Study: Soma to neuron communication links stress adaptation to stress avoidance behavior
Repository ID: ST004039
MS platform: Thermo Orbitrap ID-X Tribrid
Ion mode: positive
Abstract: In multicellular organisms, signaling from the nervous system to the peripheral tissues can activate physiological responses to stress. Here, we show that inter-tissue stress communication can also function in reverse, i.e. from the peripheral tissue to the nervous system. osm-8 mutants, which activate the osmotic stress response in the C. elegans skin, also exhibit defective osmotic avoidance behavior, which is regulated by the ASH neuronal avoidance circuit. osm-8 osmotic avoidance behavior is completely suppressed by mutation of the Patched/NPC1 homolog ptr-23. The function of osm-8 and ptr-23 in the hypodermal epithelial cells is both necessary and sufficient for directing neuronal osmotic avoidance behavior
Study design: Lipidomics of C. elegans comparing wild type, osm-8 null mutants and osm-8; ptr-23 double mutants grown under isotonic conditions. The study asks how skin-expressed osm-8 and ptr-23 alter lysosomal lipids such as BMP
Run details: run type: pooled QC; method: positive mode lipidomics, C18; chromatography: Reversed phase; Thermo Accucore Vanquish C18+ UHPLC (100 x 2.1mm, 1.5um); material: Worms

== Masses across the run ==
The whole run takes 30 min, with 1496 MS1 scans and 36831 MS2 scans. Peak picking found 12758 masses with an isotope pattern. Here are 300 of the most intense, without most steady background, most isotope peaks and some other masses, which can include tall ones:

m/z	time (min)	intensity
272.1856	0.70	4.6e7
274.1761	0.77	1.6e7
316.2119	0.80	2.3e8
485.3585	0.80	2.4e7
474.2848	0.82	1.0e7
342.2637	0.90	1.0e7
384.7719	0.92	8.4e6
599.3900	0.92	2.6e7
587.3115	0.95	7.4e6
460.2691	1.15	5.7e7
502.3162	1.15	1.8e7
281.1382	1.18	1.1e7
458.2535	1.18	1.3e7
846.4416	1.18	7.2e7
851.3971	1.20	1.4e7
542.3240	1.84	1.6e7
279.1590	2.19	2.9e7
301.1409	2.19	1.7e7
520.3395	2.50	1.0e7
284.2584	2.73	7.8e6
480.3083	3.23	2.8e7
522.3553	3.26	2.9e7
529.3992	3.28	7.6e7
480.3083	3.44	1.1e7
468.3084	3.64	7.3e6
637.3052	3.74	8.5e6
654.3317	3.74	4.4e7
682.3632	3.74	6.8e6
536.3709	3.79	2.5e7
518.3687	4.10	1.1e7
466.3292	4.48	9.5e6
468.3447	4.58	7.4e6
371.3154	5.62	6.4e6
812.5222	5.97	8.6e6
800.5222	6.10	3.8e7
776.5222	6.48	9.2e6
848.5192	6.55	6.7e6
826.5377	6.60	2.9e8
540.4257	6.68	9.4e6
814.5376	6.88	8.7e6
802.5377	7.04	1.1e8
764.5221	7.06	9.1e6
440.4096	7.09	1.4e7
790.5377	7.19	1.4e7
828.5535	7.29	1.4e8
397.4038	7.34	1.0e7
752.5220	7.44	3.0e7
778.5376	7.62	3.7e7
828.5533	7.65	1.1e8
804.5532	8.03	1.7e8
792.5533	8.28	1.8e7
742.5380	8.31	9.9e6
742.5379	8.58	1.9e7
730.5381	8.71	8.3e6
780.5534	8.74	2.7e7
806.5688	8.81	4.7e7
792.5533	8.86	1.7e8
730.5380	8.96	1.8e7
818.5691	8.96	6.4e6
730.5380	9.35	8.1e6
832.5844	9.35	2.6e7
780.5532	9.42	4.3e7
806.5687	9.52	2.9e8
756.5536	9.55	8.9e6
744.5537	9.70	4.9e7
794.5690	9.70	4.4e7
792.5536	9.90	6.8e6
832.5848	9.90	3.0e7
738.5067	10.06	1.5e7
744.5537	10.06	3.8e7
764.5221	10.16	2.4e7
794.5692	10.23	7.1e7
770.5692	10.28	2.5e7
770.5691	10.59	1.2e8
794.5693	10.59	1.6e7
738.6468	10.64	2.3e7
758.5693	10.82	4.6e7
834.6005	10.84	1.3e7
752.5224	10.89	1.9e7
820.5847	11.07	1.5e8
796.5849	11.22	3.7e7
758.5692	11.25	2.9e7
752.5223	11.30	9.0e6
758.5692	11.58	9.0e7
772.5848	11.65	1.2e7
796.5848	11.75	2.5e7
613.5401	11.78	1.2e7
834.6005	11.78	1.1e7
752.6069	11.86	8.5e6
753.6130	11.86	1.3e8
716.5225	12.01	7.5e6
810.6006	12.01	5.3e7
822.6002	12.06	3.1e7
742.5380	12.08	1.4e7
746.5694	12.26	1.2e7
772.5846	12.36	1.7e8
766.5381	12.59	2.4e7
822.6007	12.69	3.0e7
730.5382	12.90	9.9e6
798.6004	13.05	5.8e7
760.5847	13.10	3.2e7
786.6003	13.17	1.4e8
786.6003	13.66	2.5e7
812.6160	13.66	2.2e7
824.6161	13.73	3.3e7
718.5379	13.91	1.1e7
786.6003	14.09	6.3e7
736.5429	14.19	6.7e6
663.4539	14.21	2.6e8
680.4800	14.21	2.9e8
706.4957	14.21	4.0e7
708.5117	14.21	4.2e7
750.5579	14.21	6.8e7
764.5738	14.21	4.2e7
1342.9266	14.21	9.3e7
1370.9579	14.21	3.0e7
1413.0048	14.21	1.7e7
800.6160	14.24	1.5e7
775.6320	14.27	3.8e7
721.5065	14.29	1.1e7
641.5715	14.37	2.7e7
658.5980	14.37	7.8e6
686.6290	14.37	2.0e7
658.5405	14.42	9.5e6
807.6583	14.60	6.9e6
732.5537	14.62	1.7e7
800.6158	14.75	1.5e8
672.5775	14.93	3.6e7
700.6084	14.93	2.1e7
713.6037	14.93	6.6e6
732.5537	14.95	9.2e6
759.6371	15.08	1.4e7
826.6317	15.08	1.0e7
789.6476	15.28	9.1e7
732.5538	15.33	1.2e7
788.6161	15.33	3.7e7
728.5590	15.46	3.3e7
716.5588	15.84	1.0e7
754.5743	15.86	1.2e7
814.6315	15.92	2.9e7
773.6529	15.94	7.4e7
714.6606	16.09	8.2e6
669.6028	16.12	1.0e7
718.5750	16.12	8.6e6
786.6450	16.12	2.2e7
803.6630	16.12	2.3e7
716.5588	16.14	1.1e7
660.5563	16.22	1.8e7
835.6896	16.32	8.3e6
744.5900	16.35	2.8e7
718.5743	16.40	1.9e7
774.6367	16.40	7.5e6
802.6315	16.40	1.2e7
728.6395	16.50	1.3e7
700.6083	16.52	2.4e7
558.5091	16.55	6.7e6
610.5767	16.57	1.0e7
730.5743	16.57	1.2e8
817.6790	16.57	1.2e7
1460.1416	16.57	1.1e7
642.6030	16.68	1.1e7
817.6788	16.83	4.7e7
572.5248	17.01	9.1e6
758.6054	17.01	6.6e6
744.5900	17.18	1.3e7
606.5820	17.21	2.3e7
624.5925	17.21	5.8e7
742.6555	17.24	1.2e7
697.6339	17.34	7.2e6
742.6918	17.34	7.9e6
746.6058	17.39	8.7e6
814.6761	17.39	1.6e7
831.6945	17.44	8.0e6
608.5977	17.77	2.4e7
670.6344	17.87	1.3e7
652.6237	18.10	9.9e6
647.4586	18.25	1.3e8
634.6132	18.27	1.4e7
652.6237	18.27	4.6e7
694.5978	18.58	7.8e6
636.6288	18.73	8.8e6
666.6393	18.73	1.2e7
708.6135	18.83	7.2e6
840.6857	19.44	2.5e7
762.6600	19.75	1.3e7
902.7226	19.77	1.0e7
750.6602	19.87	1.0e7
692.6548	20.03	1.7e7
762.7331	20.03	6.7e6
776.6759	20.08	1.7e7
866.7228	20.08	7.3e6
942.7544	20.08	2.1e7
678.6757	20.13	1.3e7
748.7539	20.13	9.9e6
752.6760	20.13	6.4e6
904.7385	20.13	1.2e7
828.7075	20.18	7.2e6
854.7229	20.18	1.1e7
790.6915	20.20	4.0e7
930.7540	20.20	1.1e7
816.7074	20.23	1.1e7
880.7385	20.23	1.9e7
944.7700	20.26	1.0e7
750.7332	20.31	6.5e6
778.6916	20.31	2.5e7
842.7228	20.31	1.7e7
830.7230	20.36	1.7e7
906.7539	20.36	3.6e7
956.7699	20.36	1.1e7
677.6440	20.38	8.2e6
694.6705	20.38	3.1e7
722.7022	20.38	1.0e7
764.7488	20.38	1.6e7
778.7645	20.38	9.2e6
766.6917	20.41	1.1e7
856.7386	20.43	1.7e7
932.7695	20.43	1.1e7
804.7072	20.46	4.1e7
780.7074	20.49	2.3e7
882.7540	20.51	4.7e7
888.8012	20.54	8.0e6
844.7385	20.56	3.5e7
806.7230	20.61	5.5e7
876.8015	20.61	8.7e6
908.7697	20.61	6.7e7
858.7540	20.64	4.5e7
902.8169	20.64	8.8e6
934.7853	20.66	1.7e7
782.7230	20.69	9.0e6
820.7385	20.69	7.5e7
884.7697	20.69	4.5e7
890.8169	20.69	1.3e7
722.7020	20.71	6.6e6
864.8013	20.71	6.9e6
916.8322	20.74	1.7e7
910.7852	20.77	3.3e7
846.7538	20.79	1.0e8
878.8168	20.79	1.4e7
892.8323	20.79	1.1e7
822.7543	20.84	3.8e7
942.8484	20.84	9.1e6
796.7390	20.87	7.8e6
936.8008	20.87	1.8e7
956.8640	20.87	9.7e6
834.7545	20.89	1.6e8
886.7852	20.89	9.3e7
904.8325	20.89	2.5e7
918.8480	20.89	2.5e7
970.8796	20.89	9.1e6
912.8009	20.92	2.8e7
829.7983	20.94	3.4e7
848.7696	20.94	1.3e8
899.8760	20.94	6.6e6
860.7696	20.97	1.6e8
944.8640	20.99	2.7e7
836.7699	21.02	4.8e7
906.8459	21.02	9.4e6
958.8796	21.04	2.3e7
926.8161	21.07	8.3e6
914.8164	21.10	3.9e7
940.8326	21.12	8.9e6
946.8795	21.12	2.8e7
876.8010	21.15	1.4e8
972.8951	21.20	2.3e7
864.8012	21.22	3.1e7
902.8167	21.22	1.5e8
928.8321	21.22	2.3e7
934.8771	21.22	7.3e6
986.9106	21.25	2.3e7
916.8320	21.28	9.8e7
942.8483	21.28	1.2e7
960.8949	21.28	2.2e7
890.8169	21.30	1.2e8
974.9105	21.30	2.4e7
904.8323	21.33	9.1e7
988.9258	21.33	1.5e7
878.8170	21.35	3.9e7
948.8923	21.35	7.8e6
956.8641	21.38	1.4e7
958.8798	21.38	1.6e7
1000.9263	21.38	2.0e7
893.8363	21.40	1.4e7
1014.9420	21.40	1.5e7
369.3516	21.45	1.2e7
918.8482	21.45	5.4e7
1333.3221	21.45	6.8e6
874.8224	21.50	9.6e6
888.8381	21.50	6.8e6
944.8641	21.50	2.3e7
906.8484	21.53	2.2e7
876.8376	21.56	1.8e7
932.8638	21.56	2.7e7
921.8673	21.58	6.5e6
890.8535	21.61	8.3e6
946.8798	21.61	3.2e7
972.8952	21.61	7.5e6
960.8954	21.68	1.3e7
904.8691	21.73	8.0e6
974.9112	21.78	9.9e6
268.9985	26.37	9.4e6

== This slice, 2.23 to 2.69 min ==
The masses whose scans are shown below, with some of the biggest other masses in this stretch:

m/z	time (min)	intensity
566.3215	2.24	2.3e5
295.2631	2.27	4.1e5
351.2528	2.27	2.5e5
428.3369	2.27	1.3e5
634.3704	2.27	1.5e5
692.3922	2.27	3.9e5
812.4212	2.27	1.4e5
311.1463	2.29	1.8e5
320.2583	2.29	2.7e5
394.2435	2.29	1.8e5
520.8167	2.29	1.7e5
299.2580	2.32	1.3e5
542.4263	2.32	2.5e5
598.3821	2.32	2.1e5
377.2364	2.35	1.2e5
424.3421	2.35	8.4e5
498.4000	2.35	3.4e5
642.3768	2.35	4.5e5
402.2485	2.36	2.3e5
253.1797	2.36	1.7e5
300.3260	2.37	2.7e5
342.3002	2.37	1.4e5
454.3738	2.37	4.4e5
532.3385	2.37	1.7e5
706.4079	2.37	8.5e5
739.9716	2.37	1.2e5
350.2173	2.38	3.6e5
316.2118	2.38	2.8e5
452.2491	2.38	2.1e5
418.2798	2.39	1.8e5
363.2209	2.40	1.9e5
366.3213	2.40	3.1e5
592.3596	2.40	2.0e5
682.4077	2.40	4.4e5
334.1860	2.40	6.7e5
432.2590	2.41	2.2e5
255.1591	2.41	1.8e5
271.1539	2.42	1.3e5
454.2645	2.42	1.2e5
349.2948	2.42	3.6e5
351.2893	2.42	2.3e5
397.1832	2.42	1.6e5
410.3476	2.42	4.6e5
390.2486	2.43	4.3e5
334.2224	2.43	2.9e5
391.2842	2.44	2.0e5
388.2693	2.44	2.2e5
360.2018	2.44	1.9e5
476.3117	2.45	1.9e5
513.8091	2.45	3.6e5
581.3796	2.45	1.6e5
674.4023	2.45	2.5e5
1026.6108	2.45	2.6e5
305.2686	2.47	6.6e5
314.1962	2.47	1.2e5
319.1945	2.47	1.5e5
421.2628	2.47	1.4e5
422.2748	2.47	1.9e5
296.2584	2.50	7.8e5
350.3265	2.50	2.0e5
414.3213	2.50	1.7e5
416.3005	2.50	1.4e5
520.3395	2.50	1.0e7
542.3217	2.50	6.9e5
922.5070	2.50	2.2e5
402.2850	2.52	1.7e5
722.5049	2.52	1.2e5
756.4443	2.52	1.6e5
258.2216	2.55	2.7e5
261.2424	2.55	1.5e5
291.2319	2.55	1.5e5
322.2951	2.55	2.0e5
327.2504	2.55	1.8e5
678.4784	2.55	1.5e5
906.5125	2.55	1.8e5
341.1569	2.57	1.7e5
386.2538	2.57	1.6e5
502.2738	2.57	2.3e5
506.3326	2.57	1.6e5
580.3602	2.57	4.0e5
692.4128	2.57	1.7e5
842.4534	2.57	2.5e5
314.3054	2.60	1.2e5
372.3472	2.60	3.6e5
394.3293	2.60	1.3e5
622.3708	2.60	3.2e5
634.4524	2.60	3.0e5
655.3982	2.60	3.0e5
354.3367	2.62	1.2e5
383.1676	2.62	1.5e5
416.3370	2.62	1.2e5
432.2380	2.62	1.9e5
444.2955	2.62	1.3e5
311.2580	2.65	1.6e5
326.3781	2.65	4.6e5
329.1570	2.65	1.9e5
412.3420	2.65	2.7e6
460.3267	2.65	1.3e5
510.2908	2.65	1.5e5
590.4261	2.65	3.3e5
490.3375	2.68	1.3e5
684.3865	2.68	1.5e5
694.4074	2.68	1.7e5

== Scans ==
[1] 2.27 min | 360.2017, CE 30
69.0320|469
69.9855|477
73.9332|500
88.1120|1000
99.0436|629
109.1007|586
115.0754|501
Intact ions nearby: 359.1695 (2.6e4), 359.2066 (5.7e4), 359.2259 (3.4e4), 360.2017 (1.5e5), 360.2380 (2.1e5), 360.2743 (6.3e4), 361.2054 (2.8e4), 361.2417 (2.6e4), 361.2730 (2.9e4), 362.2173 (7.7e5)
Ion formula probably C17H30NO7+. This scan alone may not settle the call. The spectrum may be mixed.
Assigned peaks:
  88.1120: C5H14N+
  99.0436: C5H7O2+
  109.1007: C8H13+
  115.0754: C6H11O2+

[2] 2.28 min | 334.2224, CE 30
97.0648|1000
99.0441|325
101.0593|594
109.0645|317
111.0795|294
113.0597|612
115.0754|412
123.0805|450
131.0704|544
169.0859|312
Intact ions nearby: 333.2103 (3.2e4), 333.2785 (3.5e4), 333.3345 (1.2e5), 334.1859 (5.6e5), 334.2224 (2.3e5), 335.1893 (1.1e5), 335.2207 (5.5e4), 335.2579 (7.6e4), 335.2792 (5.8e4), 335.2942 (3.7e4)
Ion C16H32NO6+, likely [M+NH4]+ of C16H28O6; structure open. The spectrum may be mixed.
Assigned peaks:
  97.0648: C6H9O+
  99.0441: C5H7O2+
  101.0593: C5H9O2+
  109.0645: C7H9O+
  111.0795: C7H11O+
  113.0597: C6H9O2+
  115.0754: C6H11O2+
  123.0805: C8H11O+
  131.0704: C6H11O3+
  169.0859: C9H13O3+

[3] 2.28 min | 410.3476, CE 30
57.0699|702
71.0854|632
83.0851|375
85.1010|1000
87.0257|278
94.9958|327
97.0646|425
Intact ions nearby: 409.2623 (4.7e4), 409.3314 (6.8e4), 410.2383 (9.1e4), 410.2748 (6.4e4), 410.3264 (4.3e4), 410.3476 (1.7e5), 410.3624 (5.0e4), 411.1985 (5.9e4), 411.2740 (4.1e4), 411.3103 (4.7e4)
Tentatively 2-[2-[2-[2-(2-undecoxyethoxy)ethoxy]ethoxy]ethoxy]ethanol, CCCCCCCCCCCOCCOCCOCCOCCOCCO or a related isomer (C21H44O6, [M+NH4]+). Class: Organooxygen compounds. This scan alone may not settle the call. The spectrum may be mixed.
Assigned peaks:
  57.0699: C4H9+
  71.0854: C5H11+
  83.0851: C6H11+
  85.1010: C6H13+
  97.0646: C6H9O+

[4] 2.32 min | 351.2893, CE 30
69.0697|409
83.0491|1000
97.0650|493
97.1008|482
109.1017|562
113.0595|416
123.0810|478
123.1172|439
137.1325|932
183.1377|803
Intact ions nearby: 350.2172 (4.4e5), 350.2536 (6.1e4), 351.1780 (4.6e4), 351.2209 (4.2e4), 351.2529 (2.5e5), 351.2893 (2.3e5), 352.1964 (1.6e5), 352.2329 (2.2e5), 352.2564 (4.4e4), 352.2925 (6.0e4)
Ion formula probably C22H39O3+. The spectrum may be mixed.
Assigned peaks:
  69.0697: C5H9+
  83.0491: C5H7O+
  97.0650: C6H9O+
  97.1008: C7H13+
  109.1017: C8H13+
  113.0595: C6H9O2+
  123.0810: C8H11O+
  123.1172: C9H15+
  137.1325: C10H17+
  183.1377: C11H19O2+

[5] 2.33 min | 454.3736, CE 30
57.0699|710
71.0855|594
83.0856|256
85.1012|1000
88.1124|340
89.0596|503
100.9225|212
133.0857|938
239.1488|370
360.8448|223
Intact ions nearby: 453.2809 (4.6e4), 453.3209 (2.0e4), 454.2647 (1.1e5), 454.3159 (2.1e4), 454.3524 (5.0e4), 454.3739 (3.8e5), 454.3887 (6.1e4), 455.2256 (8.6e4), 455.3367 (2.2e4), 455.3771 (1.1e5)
Ion formula probably C23H52NO7+.
Assigned peaks:
  57.0699: C4H9+
  71.0855: C5H11+
  83.0856: C6H11+
  85.1012: C6H13+
  89.0596: C4H9O2+
  133.0857: C6H13O3+
  239.1488: C10H23O6+

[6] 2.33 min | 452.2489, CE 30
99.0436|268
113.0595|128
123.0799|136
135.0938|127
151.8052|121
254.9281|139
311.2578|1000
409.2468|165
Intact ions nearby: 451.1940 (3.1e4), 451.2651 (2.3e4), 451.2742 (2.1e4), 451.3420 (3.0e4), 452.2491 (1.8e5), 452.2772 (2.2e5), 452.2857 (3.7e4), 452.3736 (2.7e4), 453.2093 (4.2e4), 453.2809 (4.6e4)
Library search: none. Formula candidates: C20H38NO10+, score 0.75. If right, neutral C20H34O10, [M+NH4]+. Assuming C20H38NO10+: fragment formulas: 311.2578 C19H35O3+, 123.0799 C8H11O+, 113.0595 C6H9O2+, 99.0436 C5H7O2+. The spectrum may be mixed.

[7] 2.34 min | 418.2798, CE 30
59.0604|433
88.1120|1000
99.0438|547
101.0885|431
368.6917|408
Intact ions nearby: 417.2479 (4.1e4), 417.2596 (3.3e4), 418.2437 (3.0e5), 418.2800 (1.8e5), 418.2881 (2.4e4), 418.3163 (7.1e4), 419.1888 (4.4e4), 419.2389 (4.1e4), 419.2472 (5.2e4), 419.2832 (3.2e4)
The ion is C21H40NO7+. This scan alone may not settle the call. The spectrum may be mixed.
Assigned peaks:
  88.1120: C5H14N+
  99.0438: C5H7O2+

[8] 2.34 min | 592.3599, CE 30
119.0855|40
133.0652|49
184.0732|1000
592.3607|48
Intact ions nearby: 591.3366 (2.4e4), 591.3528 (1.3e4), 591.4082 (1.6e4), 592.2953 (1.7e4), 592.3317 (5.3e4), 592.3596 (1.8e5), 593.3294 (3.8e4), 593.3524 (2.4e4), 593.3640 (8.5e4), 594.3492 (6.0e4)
Tentatively the lipid PS 23:0 (C29H56NO10P, [M+H-H2O]+). This scan alone may not settle the call.
Assigned peaks:
  119.0855: C9H11+
  133.0652: C9H9O+
  184.0732: C5H15NO4P+
  592.3607: C29H55NO9P+ precursor

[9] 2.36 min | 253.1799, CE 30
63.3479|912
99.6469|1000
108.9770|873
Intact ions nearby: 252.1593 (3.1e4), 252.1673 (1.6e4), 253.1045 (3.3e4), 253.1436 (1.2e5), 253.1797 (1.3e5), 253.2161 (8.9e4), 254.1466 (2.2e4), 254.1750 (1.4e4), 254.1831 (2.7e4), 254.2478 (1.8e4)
The ion is C15H25O3+. This scan alone may not settle the call. Some main peaks are unassigned, so the spectrum may be mixed. The spectrum may be mixed.

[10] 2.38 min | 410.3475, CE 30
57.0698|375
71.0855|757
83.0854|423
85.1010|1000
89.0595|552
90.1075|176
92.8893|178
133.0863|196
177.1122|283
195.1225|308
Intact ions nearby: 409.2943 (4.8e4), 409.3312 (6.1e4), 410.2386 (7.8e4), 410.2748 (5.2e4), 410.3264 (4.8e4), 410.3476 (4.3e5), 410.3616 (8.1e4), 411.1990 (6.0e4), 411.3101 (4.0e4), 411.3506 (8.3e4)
Ion C21H48NO6+, likely [M+NH4]+ of C21H44O6; structure open. Class: Organooxygen compounds.
Assigned peaks:
  57.0698: C4H9+
  71.0855: C5H11+
  83.0854: C6H11+
  85.1010: C6H13+
  195.1225: C8H19O5+
Possible structures for C21H44O6 [M+NH4]+ (probability):
  CCCCCCCCCCOCC(C)OCCOCCOCCOCCO (in silico), p=9%
  CCCCCCCCCCOCCCOCCOCCOCCOCCO (in silico), p=5%
  not listed, p=86%

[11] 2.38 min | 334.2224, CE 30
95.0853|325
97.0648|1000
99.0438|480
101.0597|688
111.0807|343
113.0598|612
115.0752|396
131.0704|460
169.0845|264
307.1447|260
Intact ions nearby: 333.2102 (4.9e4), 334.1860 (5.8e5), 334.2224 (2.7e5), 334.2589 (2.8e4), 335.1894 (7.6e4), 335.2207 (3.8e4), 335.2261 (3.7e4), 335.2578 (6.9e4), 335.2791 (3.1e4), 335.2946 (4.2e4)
The ion is C16H32NO6+.
Assigned peaks:
  95.0853: C7H11+
  97.0648: C6H9O+
  99.0438: C5H7O2+
  101.0597: C5H9O2+
  111.0807: C7H11O+
  113.0598: C6H9O2+
  115.0752: C6H11O2+
  131.0704: C6H11O3+

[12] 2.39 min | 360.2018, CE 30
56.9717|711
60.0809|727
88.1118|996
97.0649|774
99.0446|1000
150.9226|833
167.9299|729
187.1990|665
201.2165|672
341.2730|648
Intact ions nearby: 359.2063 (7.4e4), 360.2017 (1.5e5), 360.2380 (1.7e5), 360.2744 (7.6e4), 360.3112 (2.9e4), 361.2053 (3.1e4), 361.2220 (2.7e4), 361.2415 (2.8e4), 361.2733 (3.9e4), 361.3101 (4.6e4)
Ion formula probably C17H30NO7+. This scan alone may not settle the call. Some main peaks are unassigned, so the spectrum may be mixed. The spectrum may be mixed.

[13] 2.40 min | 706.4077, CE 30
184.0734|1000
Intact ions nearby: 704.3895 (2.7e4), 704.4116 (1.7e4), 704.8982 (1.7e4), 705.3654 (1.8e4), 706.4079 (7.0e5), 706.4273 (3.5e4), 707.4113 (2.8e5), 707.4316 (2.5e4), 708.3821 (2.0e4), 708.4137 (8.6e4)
Ion formula probably C38H61NO9P+. Another ion of the same compound would help confirm this.
Assigned peaks:
  184.0734: C5H15NO4P+

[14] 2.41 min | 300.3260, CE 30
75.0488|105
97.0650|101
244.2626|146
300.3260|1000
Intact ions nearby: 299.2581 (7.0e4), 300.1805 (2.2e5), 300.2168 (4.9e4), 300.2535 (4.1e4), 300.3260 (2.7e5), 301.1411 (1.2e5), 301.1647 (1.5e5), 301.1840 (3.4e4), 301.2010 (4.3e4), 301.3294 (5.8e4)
The ion is C19H42NO+. The spectrum may be mixed.

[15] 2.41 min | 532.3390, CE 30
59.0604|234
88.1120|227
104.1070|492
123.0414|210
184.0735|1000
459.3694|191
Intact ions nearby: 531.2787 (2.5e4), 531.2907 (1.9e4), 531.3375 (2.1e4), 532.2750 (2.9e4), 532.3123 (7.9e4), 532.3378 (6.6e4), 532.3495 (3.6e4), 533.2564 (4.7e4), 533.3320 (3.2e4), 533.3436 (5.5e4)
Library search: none. Formula: undetermined. Fragments with one fitting formula: 104.1070 C5H14NO+, 88.1120 C5H14N+, 59.0604 C2H7N2+. Often a marker: 104.1070 (choline); isomers are possible. The spectrum may be mixed.

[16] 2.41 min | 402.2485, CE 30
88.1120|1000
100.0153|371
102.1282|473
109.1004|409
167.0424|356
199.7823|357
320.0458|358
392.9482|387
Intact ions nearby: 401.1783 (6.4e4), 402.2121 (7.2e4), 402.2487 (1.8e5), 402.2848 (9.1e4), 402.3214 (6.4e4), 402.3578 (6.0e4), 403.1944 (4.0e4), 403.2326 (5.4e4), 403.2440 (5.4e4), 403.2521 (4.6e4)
Ion formula probably C20H36NO7+. This scan alone may not settle the call. The spectrum may be mixed.
Assigned peaks:
  88.1120: C5H14N+
  102.1282: C6H16N+
  109.1004: C8H13+

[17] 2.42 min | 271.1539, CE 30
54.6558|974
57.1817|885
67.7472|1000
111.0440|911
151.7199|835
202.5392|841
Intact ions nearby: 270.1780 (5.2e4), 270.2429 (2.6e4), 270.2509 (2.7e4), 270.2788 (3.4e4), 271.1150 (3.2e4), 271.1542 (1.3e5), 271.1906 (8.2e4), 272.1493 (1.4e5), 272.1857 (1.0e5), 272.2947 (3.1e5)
Ion formula probably C14H23O5+. Another ion of the same compound would help confirm this. Some main peaks are unassigned, so the spectrum may be mixed. The spectrum may be mixed.

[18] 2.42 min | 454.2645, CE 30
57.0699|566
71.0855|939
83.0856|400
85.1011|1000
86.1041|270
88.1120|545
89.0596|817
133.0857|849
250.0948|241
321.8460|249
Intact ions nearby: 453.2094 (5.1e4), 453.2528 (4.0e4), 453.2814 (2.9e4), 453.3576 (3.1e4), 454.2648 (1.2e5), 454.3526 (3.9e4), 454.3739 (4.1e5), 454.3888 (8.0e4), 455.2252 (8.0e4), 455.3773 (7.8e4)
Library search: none. Formula candidates: C20H40NO10+, score 0.83. Assuming C20H40NO10+: fragments: 133.0857 C6H13O3+, 89.0596 C4H9O2+, 85.1011 C6H13+, 83.0856 C6H11+, 71.0855 C5H11+, 57.0699 C4H9+. The spectrum may be mixed.

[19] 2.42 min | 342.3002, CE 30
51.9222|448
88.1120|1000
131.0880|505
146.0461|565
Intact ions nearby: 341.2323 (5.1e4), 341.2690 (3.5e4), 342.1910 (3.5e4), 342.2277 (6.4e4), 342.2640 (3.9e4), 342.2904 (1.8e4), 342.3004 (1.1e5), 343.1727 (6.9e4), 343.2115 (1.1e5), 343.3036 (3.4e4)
Ion formula probably C20H40NO3+. Some main peaks are unassigned, so the spectrum may be mixed. The spectrum may be mixed.

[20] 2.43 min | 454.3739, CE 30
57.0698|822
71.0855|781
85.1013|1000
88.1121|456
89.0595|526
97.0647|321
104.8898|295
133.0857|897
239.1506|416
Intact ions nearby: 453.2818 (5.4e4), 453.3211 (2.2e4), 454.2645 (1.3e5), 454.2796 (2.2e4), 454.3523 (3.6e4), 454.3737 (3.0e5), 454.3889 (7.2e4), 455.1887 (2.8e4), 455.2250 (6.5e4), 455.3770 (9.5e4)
The ion is C23H52NO7+. Class: Organooxygen compounds.
Assigned peaks:
  57.0698: C4H9+
  71.0855: C5H11+
  85.1013: C6H13+
  89.0595: C4H9O2+
  97.0647: C6H9O+
  133.0857: C6H13O3+

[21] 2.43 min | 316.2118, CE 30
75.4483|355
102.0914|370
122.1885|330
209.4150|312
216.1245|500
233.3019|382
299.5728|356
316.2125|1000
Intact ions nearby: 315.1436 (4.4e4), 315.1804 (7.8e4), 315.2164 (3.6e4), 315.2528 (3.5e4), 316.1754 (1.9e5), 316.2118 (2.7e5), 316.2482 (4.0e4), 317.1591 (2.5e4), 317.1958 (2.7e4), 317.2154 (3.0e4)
Ion formula probably C16H30NO5+. This scan alone may not settle the call. The spectrum may be mixed.

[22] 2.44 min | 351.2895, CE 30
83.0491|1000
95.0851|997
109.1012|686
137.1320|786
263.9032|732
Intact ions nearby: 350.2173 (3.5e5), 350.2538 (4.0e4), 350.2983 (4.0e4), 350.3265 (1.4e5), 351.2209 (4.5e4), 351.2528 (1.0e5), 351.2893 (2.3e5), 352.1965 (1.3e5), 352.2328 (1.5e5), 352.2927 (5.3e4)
The ion is C22H39O3+.
Assigned peaks:
  83.0491: C5H7O+
  95.0851: C7H11+
  109.1012: C8H13+
  137.1320: C10H17+
Possible structures for C22H38O3 [M+H]+ (probability):
  Tornabeatin A, CCCCCCC=CCCCCCCCC=C1CC(C)(CO)OC1=O, p=26%
  C=CC(C)(CCC=C(C)C)OC(=O)CC1(C)CCC(C(C)C)C(O)C1, p=13%
  CCC1CCCCC1(CC1CO1)OC1(CC2CO2)CCCCC1CC, p=11%
  not listed, p=50%

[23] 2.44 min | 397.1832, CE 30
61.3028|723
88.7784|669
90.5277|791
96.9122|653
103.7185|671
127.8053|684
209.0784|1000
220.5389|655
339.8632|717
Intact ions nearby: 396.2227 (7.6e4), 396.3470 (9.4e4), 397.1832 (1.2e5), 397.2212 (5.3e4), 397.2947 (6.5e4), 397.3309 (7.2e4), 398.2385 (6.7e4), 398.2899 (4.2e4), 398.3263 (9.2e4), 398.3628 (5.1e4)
Ion formula probably C18H30NaO8+. Another ion of the same compound would help confirm this. Some main peaks are unassigned, so the spectrum may be mixed. The spectrum may be mixed.

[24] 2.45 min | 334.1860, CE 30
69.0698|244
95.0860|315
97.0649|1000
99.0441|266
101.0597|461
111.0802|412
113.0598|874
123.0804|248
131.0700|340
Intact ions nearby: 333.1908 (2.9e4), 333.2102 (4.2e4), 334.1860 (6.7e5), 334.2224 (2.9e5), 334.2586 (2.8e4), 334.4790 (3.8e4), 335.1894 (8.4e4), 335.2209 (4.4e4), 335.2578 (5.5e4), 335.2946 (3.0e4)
The ion is C15H28NO7+.
Assigned peaks:
  69.0698: C5H9+
  95.0860: C7H11+
  97.0649: C6H9O+
  99.0441: C5H7O2+
  101.0597: C5H9O2+
  111.0802: C7H11O+
  113.0598: C6H9O2+
  123.0804: C8H11O+
  131.0700: C6H11O3+

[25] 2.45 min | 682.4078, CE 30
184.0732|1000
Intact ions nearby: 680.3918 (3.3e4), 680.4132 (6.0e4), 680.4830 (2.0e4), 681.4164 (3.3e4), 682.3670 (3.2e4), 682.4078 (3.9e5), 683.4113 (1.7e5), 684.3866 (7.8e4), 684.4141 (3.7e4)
Tentatively the lipid PS 30:4 (C36H62NO10P, [M+H-H2O]+). This scan alone may not settle the call.
Assigned peaks:
  184.0732: C5H15NO4P+

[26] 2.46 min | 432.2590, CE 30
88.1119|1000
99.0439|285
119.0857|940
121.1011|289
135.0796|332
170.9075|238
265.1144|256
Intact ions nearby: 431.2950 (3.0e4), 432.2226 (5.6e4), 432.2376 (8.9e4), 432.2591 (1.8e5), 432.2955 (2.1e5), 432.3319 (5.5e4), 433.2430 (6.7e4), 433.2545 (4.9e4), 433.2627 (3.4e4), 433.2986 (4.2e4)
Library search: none. Formula: undetermined. Fragments with one fitting formula: 121.1011 C9H13+, 119.0857 C9H11+, 99.0439 C5H7O2+, 88.1119 C5H14N+. The spectrum may be mixed.

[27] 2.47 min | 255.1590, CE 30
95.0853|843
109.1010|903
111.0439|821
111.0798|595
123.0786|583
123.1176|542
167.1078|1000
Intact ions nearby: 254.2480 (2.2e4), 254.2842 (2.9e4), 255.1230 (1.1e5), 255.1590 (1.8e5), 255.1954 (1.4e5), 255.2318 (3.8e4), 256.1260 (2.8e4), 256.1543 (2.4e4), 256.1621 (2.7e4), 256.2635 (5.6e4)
Ion formula probably C14H23O4+. This scan alone may not settle the call. The spectrum may be mixed.
Assigned peaks:
  95.0853: C7H11+
  109.1010: C8H13+
  111.0439: C6H7O2+
  111.0798: C7H11O+
  123.1176: C9H15+

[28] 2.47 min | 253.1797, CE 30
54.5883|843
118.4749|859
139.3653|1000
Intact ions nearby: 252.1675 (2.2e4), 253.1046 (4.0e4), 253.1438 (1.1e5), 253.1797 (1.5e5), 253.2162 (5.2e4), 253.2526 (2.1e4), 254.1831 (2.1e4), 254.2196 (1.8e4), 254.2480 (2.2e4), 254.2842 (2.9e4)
The ion is C15H25O3+. This scan alone may not settle the call. Some main peaks are unassigned, so the spectrum may be mixed. The spectrum may be mixed.

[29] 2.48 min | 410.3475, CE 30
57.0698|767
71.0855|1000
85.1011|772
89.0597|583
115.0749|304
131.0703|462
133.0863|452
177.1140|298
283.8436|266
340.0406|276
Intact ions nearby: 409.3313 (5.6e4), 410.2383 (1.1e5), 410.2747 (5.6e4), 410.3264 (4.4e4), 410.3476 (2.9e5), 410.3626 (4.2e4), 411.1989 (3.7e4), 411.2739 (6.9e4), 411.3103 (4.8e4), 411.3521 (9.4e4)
Ion C21H48NO6+, likely [M+NH4]+ of C21H44O6; structure open.
Assigned peaks:
  57.0698: C4H9+
  71.0855: C5H11+
  85.1011: C6H13+
  115.0749: C6H11O2+
  131.0703: C6H11O3+
Possible structures for C21H44O6 [M+NH4]+ (probability):
  2-[2-[2-[2-(2-undecoxyethoxy)ethoxy]ethoxy]ethoxy]ethanol, CCCCCCCCCCCOCCOCCOCCOCCOCCO, p=46%
  CCCCCCCCCC(C)OCCOCCOCCOCCOCCO, p=3%
  not listed, p=51%

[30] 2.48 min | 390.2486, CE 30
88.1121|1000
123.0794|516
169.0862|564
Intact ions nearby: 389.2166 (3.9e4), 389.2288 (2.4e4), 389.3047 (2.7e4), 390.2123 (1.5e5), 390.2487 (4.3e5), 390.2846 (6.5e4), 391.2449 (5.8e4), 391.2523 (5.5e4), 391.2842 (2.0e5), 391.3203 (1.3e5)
Ion formula probably C19H36NO7+. This scan alone may not settle the call.
Assigned peaks:
  88.1121: C5H14N+
  123.0794: C8H11O+
  169.0862: C9H13O3+

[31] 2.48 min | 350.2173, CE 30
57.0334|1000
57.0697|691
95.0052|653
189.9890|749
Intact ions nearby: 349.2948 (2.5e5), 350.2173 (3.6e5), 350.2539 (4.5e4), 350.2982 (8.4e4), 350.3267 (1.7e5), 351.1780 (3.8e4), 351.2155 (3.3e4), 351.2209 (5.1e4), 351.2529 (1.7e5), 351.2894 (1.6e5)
Ion formula probably C16H32NO7+. This scan alone may not settle the call.
Assigned peaks:
  57.0334: C3H5O+
  57.0697: C4H9+

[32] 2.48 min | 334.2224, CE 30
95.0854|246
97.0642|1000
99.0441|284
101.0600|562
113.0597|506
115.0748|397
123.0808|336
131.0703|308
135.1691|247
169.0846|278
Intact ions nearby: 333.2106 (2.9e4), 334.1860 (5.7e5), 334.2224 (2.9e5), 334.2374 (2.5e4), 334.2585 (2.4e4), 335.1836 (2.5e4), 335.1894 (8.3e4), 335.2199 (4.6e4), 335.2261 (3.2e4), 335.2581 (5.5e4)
Ion C16H32NO6+, likely [M+NH4]+ of C16H28O6; structure open. The spectrum may be mixed.
Assigned peaks:
  95.0854: C7H11+
  97.0642: C6H9O+
  99.0441: C5H7O2+
  101.0600: C5H9O2+
  113.0597: C6H9O2+
  115.0748: C6H11O2+
  123.0808: C8H11O+
  131.0703: C6H11O3+

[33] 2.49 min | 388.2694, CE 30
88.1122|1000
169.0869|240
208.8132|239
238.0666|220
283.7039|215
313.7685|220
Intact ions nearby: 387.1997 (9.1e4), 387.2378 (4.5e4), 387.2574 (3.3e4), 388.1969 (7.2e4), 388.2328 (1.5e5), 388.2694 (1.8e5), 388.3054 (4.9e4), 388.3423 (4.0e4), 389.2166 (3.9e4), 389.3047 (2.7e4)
Ion formula probably C20H38NO6+. This scan alone may not settle the call. The spectrum may be mixed.

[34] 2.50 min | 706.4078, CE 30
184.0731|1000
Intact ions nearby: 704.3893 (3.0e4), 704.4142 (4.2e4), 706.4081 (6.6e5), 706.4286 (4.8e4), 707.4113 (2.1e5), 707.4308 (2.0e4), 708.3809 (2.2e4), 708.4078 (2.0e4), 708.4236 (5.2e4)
Ion formula probably C38H61NO9P+. Another ion of the same compound would help confirm this.
Assigned peaks:
  184.0731: C5H15NO4P+

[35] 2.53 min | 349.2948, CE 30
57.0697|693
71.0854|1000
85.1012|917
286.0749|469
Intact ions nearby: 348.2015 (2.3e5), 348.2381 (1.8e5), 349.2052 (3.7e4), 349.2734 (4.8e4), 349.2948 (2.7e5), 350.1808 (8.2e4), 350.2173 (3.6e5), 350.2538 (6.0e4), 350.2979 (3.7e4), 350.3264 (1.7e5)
The ion is C19H41O5+. This scan alone may not settle the call.
Assigned peaks:
  57.0697: C4H9+
  71.0854: C5H11+
  85.1012: C6H13+

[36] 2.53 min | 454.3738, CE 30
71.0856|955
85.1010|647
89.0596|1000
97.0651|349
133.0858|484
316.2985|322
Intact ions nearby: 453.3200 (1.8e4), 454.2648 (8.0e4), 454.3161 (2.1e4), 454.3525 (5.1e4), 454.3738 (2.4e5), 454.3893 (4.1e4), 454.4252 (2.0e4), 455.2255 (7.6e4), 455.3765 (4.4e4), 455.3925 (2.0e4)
Tentatively CCCCCCCCCCCOCCOCCOCCOCCOCCOCCO or a related isomer (C23H48O7, [M+NH4]+). Class: Organooxygen compounds. The spectrum may be mixed.
Assigned peaks:
  71.0856: C5H11+
  85.1010: C6H13+
  89.0596: C4H9O2+
  97.0651: C6H9O+
  133.0858: C6H13O3+

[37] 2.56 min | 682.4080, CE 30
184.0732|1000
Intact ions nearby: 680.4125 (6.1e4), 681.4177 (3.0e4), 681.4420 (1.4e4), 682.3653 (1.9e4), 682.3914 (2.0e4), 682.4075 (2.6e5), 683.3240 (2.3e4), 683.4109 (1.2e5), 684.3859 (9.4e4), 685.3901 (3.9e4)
Tentatively the lipid PS 30:4 (C36H62NO10P, [M+H-H2O]+). This scan alone may not settle the call.
Assigned peaks:
  184.0732: C5H15NO4P+

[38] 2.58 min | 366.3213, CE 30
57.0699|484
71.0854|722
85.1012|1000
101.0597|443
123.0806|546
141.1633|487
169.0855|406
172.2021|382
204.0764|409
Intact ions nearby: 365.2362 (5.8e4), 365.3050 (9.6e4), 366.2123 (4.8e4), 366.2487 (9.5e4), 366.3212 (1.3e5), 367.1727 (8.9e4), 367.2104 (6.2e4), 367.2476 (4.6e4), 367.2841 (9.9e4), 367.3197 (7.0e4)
Ion formula probably C19H44NO5+. Another ion of the same compound would help confirm this. The spectrum may be mixed.
Assigned peaks:
  57.0699: C4H9+
  71.0854: C5H11+
  85.1012: C6H13+
  101.0597: C5H9O2+
  123.0806: C8H11O+
  141.1633: C10H21+

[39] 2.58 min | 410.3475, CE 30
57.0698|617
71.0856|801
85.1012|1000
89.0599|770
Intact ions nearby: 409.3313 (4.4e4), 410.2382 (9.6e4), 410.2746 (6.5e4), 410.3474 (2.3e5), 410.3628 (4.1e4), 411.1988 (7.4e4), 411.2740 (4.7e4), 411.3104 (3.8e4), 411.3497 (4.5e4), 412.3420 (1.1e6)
Ion C21H48NO6+, likely [M+NH4]+ of C21H44O6; structure open. Class: Organooxygen compounds. The spectrum may be mixed.
Assigned peaks:
  57.0698: C4H9+
  71.0856: C5H11+
  85.1012: C6H13+
Possible structures for C21H44O6 [M+NH4]+ (probability):
  2-[2-[2-[2-(2-undecoxyethoxy)ethoxy]ethoxy]ethoxy]ethanol, CCCCCCCCCCCOCCOCCOCCOCCOCCO, p=30%
  CCC(C)CCCCCCCOCCOCCOCCOCCOCCO, p=5%
  not listed, p=65%

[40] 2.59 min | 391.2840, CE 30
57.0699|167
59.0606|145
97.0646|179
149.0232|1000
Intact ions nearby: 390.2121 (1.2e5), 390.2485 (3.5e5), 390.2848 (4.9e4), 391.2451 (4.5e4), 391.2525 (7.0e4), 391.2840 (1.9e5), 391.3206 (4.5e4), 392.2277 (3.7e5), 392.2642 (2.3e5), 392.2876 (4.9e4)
The ion is C24H39O4+. Class: Benzene and substituted derivatives.
Assigned peaks:
  57.0699: C4H9+
  97.0646: C6H9O+
  149.0232: C8H5O3+
Possible structures for C24H38O4 [M+H]+ (probability):
  Dioctyl Phthalate, CCCCCCCCOC(=O)c1ccccc1C(=O)OCCCCCCCC, p=8%
  2-hexadecoxycarbonylbenzoic acid, CCCCCCCCCCCCCCCCOC(=O)c1ccccc1C(=O)O, p=4%
  Diisooctyl phthalate, CC(C)CCCCCOC(=O)c1ccccc1C(=O)OCCCCCC(C)C, p=4%
  1-O-heptyl 2-O-nonyl benzene-1,2-dicarboxylate, CCCCCCCCCOC(=O)c1ccccc1C(=O)OCCCCCCC, p=4%
  not listed, p=80%

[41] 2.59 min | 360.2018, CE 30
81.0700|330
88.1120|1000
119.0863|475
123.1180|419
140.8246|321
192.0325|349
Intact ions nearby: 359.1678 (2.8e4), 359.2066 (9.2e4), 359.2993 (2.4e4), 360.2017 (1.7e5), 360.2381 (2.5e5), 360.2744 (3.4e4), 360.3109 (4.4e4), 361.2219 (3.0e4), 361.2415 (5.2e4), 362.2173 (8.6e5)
Ion formula probably C17H30NO7+. Another ion of the same compound would help confirm this. The spectrum may be mixed.
Assigned peaks:
  81.0700: C6H9+
  88.1120: C5H14N+
  119.0863: C9H11+

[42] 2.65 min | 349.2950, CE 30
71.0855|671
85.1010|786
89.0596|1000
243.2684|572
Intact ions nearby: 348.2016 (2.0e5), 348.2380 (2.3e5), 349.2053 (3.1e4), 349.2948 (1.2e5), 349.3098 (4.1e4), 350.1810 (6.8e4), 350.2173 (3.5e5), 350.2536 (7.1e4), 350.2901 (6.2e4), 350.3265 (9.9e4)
Ion C19H41O5+, likely [M+H]+ of C19H40O5; structure open. The spectrum may be mixed.
Assigned peaks:
  71.0855: C5H11+
  85.1010: C6H13+
  243.2684: C16H35O+
Possible structures for C19H40O5 [M+H]+ (probability):
  2-[2-[2-(2-undecoxyethoxy)ethoxy]ethoxy]ethanol, CCCCCCCCCCCOCCOCCOCCOCCO, p=26%
  not listed, p=74%

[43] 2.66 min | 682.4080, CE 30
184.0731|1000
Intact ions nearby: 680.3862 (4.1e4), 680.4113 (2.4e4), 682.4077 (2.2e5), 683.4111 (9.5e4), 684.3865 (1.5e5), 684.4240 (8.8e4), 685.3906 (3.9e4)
Probably PS 30:4, C36H62NO10P, as [M+H-H2O]+.
Assigned peaks:
  184.0731: C5H15NO4P+

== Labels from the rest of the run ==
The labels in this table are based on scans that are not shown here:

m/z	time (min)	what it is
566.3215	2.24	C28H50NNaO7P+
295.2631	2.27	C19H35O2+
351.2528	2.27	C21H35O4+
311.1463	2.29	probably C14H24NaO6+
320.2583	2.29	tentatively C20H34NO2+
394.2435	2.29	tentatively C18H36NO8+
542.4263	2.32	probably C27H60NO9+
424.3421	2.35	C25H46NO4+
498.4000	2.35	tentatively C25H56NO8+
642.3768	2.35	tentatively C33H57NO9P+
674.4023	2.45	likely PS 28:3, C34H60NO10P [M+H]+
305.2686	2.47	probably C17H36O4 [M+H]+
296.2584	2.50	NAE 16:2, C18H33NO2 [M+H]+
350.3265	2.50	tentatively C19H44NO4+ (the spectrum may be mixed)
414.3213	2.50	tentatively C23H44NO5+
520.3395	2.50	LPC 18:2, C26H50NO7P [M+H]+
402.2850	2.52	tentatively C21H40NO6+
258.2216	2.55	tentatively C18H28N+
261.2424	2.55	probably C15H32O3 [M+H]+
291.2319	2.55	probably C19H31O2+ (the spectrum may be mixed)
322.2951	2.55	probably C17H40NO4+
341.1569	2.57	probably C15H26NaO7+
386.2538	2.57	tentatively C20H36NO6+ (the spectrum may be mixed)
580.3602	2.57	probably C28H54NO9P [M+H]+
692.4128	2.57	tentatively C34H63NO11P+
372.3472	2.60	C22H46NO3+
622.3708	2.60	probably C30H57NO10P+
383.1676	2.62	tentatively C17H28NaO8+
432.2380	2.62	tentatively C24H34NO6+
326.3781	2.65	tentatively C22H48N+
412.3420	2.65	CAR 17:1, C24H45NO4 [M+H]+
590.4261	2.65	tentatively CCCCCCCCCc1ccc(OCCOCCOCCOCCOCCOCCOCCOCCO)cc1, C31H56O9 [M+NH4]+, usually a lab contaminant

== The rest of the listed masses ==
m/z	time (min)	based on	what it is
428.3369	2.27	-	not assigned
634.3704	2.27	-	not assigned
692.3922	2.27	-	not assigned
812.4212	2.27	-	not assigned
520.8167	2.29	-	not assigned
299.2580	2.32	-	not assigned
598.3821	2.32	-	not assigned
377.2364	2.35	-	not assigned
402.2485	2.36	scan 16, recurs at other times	tentatively C20H36NO7+ (the spectrum may be mixed) (perhaps background, or a peak's tail)
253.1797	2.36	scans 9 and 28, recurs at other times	probably C15H25O3+ (the spectrum may be mixed) (perhaps background, or a peak's tail)
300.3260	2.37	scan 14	probably C19H42NO+ (the spectrum may be mixed)
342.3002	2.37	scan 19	tentatively C20H40NO3+ (the spectrum may be mixed)
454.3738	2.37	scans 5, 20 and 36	tentatively CCCCCCCCCCCOCCOCCOCCOCCOCCOCCO or an isomer, C23H48O7 [M+NH4]+ (the spectrum may be mixed), usually a lab contaminant
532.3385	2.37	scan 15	not assigned
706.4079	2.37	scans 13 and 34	tentatively C38H61NO9P+
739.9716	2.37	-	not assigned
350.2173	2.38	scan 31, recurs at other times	tentatively C16H32NO7+ (perhaps background, or a peak's tail)
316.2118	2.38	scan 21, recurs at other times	tentatively C16H30NO5+ (the spectrum may be mixed) (perhaps background, or a peak's tail)
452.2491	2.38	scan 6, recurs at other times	not assigned (perhaps background, or a peak's tail)
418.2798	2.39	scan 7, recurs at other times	probably C21H40NO7+ (the spectrum may be mixed) (perhaps background, or a peak's tail)
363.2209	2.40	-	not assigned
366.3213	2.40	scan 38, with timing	probably [M+NH4]+ of the molecule that gives 349.2948 (C19H40O5)
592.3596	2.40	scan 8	tentatively PS 23:0, C29H56NO10P [M+H-H2O]+
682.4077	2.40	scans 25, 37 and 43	likely PS 30:4, C36H62NO10P [M+H-H2O]+
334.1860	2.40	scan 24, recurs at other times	C15H28NO7+ (perhaps background, or a peak's tail)
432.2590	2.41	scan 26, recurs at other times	not assigned (perhaps background, or a peak's tail)
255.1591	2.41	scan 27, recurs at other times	tentatively C14H23O4+ (the spectrum may be mixed) (perhaps background, or a peak's tail)
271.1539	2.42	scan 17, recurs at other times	tentatively C14H23O5+ (the spectrum may be mixed) (perhaps background, or a peak's tail)
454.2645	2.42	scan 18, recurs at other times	not assigned (perhaps background, or a peak's tail)
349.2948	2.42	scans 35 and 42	probably C19H40O5 [M+H]+ (the spectrum may be mixed)
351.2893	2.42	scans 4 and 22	tentatively C22H39O3+ (the spectrum may be mixed)
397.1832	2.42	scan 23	tentatively C18H30NaO8+ (the spectrum may be mixed)
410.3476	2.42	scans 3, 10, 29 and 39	tentatively 2-[2-[2-[2-(2-undecoxyethoxy)ethoxy]ethoxy]ethoxy]ethanol or an isomer, C21H44O6 [M+NH4]+ (the spectrum may be mixed), usually a lab contaminant
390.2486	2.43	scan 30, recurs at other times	tentatively C19H36NO7+ (perhaps background, or a peak's tail)
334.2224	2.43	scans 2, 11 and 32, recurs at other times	probably C16H28O6 [M+NH4]+ (the spectrum may be mixed) (perhaps background, or a peak's tail)
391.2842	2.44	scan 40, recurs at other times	C24H39O4+ (perhaps background, or a peak's tail)
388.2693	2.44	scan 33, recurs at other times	tentatively C20H38NO6+ (the spectrum may be mixed) (perhaps background, or a peak's tail)
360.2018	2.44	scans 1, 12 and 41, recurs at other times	tentatively C17H30NO7+ (the spectrum may be mixed) (perhaps background, or a peak's tail)
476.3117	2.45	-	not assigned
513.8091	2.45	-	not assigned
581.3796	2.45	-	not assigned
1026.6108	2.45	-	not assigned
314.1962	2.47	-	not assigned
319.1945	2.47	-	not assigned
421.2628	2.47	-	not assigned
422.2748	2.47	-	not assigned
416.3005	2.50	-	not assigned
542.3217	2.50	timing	probably [M+Na]+ of the molecule that gives 520.3395 (LPC 18:2)
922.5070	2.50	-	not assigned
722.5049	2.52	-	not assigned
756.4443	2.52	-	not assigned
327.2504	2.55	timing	probably [M+Na]+ of the molecule that gives 305.2686 (C17H36O4)
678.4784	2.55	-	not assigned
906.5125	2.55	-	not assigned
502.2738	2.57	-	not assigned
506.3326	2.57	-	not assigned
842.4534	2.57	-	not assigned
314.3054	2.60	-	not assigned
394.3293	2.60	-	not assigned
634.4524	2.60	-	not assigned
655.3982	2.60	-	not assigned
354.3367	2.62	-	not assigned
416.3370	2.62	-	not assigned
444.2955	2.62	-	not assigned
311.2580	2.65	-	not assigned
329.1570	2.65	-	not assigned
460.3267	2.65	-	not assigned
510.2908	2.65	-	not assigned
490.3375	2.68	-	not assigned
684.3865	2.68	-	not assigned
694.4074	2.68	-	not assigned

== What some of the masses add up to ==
- At 2.42 min, 2 masses probably come from one molecule, C19H40O5: 349.2948 [M+H]+ and 366.3213 [M+NH4]+.
- At 2.47 min, 2 masses probably come from one molecule, C17H36O4: 305.2686 [M+H]+ and 327.2504 [M+Na]+.
- At 2.50 min, 2 masses probably come from one molecule, LPC 18:2 (C26H50NO7P): 520.3395 [M+H]+ and 542.3217 [M+Na]+.